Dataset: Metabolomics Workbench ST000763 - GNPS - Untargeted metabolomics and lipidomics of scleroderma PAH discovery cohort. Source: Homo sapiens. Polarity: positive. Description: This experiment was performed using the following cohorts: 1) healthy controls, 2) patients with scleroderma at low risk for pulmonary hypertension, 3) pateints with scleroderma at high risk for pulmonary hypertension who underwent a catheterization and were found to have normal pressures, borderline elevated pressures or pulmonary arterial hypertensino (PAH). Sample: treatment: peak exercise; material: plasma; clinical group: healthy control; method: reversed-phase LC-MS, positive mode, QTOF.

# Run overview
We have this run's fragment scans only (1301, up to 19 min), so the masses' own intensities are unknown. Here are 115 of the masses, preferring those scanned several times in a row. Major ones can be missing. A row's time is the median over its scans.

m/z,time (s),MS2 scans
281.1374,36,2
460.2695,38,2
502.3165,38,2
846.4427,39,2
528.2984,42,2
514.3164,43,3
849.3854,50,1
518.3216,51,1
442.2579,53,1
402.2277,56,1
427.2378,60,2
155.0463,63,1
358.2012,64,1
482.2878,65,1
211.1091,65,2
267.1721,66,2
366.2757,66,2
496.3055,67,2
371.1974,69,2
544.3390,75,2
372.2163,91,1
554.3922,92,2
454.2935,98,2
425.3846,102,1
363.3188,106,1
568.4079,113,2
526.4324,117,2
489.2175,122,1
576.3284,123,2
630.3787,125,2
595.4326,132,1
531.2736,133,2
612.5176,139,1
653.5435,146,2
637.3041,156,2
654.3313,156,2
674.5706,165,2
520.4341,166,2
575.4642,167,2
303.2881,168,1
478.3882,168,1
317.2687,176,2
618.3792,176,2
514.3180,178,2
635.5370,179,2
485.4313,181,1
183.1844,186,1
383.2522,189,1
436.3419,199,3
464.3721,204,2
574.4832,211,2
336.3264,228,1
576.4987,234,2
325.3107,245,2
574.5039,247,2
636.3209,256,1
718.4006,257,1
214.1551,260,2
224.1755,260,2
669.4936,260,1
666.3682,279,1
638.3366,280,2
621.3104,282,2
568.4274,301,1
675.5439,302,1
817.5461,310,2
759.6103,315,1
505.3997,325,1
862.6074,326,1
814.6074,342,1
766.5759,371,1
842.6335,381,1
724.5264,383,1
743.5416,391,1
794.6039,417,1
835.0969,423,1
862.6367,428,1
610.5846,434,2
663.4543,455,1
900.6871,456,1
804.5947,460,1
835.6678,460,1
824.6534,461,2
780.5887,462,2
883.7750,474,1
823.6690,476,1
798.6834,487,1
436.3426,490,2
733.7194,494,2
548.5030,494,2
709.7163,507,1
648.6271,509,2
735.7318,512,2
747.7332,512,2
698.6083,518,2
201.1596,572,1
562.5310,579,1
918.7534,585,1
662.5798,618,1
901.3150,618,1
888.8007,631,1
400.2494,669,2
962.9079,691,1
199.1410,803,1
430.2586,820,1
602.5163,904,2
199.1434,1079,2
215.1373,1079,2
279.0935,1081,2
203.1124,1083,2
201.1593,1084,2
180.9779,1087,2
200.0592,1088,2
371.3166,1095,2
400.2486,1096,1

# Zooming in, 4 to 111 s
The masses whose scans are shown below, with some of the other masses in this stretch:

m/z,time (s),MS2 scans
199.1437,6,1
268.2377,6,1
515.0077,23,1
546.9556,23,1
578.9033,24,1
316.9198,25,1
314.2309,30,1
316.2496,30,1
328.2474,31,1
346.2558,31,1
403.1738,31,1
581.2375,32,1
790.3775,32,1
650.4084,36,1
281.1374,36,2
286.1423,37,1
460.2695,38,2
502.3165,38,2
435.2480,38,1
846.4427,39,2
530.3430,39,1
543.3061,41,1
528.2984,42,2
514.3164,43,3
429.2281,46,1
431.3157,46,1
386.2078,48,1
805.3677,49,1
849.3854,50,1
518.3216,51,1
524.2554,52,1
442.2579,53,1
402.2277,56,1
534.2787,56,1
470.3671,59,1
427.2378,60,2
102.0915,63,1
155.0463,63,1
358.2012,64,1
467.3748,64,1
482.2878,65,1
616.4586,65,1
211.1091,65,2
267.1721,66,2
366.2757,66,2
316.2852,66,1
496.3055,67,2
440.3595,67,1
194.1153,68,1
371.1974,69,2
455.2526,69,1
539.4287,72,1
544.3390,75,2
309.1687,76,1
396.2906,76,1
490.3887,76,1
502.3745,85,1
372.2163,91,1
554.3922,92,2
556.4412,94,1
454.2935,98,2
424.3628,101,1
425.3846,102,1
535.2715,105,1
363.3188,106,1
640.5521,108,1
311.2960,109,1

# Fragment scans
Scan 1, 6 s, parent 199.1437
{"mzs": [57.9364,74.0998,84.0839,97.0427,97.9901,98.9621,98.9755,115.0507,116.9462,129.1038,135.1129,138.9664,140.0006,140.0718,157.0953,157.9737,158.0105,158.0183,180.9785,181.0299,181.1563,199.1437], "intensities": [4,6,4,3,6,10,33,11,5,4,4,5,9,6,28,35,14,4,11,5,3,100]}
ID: Ion formula probably C10H19N2O2+. The call may need more than this one scan.

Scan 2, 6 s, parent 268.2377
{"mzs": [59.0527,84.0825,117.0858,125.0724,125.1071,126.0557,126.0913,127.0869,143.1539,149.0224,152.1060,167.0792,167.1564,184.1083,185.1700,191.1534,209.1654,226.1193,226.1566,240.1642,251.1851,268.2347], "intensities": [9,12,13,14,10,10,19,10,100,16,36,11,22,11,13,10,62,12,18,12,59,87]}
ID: Mass differences fit C3H9N to 209.1654. Fragments with one fitting formula: 143.1539 C8H19N2+, 127.0869 C6H11N2O+, 125.1071 C7H13N2+.

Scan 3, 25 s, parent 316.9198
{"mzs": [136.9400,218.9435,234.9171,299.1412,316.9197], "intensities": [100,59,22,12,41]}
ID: Likely salt cluster ion: C4H9O8PNaK2+. (p = 0.97)

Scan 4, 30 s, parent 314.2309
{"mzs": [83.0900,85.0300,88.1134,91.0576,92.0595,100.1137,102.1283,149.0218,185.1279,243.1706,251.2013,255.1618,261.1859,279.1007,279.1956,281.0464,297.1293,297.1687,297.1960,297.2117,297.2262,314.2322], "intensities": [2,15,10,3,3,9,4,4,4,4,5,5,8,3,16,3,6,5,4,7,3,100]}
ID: Ion formula probably C17H32NO4+. This scan alone may not settle the call.

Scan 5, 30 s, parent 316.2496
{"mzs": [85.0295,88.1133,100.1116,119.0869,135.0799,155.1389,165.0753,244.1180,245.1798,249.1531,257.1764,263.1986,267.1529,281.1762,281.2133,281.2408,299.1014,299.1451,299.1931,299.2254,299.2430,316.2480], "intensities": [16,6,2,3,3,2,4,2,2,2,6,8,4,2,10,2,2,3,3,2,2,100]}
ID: The ion is C17H34NO4+. This scan alone may not settle the call.

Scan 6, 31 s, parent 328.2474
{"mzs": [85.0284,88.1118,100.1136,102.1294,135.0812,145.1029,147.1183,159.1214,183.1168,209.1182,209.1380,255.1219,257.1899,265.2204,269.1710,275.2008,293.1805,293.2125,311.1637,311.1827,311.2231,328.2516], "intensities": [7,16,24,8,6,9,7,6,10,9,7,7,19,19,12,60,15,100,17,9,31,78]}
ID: Formula candidates: C18H34NO4+ 0.75. If C18H34NO4+: assigned product ions: 311.2231 C18H31O4+, 293.2125 C18H29O3+, 275.2008 C18H27O2+, 257.1899 C18H25O+, 135.0812 C9H11O+, 85.0284 C4H5O2+.

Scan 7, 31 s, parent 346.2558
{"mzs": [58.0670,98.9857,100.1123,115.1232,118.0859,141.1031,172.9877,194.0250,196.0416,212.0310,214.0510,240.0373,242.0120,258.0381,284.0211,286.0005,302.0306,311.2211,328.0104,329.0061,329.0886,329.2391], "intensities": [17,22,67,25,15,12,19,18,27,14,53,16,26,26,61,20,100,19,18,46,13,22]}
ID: Fragments with one fitting formula: 141.1031 C7H13N2O+, 118.0859 C5H12NO2+, 115.1232 C6H15N2+, 100.1123 C6H14N+.

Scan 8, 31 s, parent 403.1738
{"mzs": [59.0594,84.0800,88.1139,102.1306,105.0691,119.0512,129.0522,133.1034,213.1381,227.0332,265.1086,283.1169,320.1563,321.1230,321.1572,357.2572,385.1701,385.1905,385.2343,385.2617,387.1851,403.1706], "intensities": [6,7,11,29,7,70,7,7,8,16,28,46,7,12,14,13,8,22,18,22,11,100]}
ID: Fragments with one fitting formula: 105.0691 C8H9+, 84.0800 C5H10N+.

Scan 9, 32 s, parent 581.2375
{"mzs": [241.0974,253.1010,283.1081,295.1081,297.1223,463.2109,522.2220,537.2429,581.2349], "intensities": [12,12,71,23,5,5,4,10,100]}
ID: Formula candidates: C30H34FN4O7+ 0.11.

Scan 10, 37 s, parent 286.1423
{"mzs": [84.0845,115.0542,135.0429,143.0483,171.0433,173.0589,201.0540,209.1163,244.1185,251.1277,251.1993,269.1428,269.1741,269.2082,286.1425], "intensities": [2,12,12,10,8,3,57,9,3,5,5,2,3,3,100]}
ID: Fragments with one fitting formula: 115.0542 C9H7+. Formula candidates: C17H20NO3+ 0.48. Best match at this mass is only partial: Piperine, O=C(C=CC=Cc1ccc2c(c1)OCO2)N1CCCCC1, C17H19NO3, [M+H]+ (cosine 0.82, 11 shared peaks).

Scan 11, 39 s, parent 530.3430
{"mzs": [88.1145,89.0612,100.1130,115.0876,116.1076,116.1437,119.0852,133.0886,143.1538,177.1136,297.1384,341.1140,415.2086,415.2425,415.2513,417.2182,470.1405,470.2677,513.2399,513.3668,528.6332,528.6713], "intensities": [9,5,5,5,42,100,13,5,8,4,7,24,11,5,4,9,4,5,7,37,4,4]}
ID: Fragments with one fitting formula: 143.1538 C8H19N2+, 119.0852 C9H11+, 116.1437 C7H18N+, 116.1076 C6H14NO+, 115.0876 C5H11N2O+, 100.1130 C6H14N+.

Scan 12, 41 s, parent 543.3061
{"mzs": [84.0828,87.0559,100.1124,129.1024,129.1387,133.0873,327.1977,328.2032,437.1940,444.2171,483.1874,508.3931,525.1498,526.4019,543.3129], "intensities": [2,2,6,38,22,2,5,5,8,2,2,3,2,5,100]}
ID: Fragments with one fitting formula: 129.1387 C7H17N2+, 100.1124 C6H14N+. Formula candidates: C30H43N2O7+ 0.11.

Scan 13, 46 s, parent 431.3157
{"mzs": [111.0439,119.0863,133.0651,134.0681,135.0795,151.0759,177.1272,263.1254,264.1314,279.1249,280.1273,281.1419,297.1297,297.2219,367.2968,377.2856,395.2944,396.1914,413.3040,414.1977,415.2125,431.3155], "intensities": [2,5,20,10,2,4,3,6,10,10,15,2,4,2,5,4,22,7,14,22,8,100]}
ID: [M+H]+ of C27H42O4, probably CC(CCCC(C)C1CCC2C3C(O)CC4=CC(=O)CCC4(C)C3CCC12C)C(=O)O.

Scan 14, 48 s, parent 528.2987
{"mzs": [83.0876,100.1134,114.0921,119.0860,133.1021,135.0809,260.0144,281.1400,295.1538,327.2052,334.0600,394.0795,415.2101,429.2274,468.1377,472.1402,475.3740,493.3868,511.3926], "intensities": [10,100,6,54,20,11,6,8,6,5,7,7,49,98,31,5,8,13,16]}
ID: Fragments with one fitting formula: 135.0809 C9H11O+, 133.1021 C10H13+, 119.0860 C9H11+, 114.0921 C6H12NO+.

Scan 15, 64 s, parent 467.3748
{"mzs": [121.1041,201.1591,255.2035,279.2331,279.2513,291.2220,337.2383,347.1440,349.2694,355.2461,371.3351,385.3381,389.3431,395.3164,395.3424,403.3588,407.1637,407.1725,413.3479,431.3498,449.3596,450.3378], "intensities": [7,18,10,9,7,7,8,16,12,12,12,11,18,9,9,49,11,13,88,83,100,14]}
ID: Mass differences fit CH2O2 + H2O to 403.3588.

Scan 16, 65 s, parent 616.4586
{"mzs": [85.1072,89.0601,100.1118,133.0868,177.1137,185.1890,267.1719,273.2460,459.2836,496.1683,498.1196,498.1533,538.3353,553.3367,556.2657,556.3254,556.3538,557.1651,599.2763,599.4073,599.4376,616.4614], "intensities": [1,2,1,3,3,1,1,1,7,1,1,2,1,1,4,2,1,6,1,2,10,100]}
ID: Ion formula probably C30H66NO11+. This scan alone may not settle the call.

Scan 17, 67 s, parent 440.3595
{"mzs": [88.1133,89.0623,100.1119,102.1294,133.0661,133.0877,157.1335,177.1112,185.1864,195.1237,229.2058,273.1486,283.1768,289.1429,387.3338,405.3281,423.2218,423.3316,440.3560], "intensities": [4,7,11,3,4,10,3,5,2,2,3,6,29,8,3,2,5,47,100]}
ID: Ion formula probably C22H50NO7+. (p = 0.89). Likely class: Organooxygen compounds. This scan alone may not settle the call.
Peak formulas, by exact mass:
m/z 195.1237 C8H19O5+
m/z 283.1768 C12H27O7+ (loss of C10H23N)
m/z 423.3316 C22H47O7+ (loss of NH3)
m/z 440.3560 precursor

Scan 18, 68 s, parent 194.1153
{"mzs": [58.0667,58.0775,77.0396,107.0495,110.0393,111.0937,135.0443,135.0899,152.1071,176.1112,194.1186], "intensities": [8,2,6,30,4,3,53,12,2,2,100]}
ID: Ion formula probably C11H16NO2+. (p = 0.89).
Peak formulas, by exact mass:
m/z 77.0396 C6H5+ (loss of C5H11NO2)
m/z 107.0495 C7H7O+ (loss of C4H9NO)
m/z 135.0443 C8H7O2+ (loss of C3H9N)
m/z 152.1071 C9H14NO+ (loss of C2H2O)
m/z 194.1186 precursor

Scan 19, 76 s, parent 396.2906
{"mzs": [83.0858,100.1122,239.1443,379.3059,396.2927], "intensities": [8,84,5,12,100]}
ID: Fragments with one fitting formula: 100.1122 C6H14N+, 83.0858 C6H11+. Formula candidates: C26H38NO2+ 0.43.

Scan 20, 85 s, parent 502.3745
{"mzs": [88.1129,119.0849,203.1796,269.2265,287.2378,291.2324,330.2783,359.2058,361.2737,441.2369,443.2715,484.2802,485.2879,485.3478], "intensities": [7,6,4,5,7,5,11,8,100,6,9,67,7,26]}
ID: The ion is C27H52NO7+. This scan alone may not settle the call.

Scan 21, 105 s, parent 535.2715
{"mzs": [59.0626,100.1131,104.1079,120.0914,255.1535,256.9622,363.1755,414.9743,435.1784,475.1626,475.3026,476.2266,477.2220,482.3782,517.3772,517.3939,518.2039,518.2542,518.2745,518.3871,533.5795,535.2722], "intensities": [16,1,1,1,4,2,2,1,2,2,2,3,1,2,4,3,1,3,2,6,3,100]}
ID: Fragments with one fitting formula: 104.1079 C5H14NO+, 100.1131 C6H14N+.

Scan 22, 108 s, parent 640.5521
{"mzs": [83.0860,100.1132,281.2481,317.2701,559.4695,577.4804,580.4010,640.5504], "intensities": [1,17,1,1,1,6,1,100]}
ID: Formula candidates: C38H74NO6+ 0.82. If C38H74NO6+: peaks explained: 577.4804 C36H65O5+, 559.4695 C36H63O4+, 317.2701 C18H37O4+, 281.2481 C18H33O2+, 83.0860 C6H11+.

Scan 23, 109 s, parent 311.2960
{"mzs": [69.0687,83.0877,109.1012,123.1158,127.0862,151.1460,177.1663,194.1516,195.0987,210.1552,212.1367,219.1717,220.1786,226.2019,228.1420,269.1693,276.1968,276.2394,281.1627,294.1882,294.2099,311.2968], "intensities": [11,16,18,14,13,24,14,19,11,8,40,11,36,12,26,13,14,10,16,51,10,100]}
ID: Ion formula probably C20H39O2+. This scan alone may not settle the call.

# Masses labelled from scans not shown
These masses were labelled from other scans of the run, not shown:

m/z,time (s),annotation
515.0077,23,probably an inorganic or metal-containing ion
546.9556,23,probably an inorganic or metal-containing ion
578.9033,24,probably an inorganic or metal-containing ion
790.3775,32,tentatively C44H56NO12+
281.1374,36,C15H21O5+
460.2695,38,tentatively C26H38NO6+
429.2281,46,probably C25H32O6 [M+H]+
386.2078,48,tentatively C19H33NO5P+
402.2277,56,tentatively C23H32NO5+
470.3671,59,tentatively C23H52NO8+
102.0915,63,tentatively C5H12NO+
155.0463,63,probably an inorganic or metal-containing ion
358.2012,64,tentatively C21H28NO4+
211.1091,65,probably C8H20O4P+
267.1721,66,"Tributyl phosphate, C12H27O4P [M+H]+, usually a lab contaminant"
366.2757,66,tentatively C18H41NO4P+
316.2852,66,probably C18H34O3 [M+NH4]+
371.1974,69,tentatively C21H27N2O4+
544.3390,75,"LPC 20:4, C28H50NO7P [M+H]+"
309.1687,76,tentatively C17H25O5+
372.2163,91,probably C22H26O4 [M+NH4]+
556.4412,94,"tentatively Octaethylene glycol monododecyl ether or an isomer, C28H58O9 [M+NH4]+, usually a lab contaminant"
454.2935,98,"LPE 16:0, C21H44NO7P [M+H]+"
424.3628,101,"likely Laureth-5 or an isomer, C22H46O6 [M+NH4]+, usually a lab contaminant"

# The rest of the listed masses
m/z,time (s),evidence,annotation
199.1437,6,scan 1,tentatively C10H19N2O2+
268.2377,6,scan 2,no label
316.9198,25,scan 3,probably a salt cluster ion
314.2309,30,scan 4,tentatively C17H32NO4+
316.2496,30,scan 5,probably C17H34NO4+
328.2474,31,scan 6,no label
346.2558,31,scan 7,no label
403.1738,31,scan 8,no label
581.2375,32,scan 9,no label
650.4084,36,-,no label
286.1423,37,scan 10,no label
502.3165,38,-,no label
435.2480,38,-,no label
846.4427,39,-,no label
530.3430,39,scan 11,no label
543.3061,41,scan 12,no label
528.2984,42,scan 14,no label
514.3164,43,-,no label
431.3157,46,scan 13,"likely CC(CCCC(C)C1CCC2C3C(O)CC4=CC(=O)CCC4(C)C3CCC12C)C(=O)O, C27H42O4 [M+H]+"
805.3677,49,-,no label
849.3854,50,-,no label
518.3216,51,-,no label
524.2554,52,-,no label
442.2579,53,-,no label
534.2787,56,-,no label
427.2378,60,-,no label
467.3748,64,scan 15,no label
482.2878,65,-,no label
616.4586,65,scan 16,tentatively C30H66NO11+
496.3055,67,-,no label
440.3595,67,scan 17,tentatively C22H50NO7+
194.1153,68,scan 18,tentatively C11H16NO2+
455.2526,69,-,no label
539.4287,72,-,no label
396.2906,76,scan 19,no label
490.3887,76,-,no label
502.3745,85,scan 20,probably C27H52NO7+
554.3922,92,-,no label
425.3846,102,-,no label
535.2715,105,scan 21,no label
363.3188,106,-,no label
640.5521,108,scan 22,no label
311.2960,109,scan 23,tentatively C20H39O2+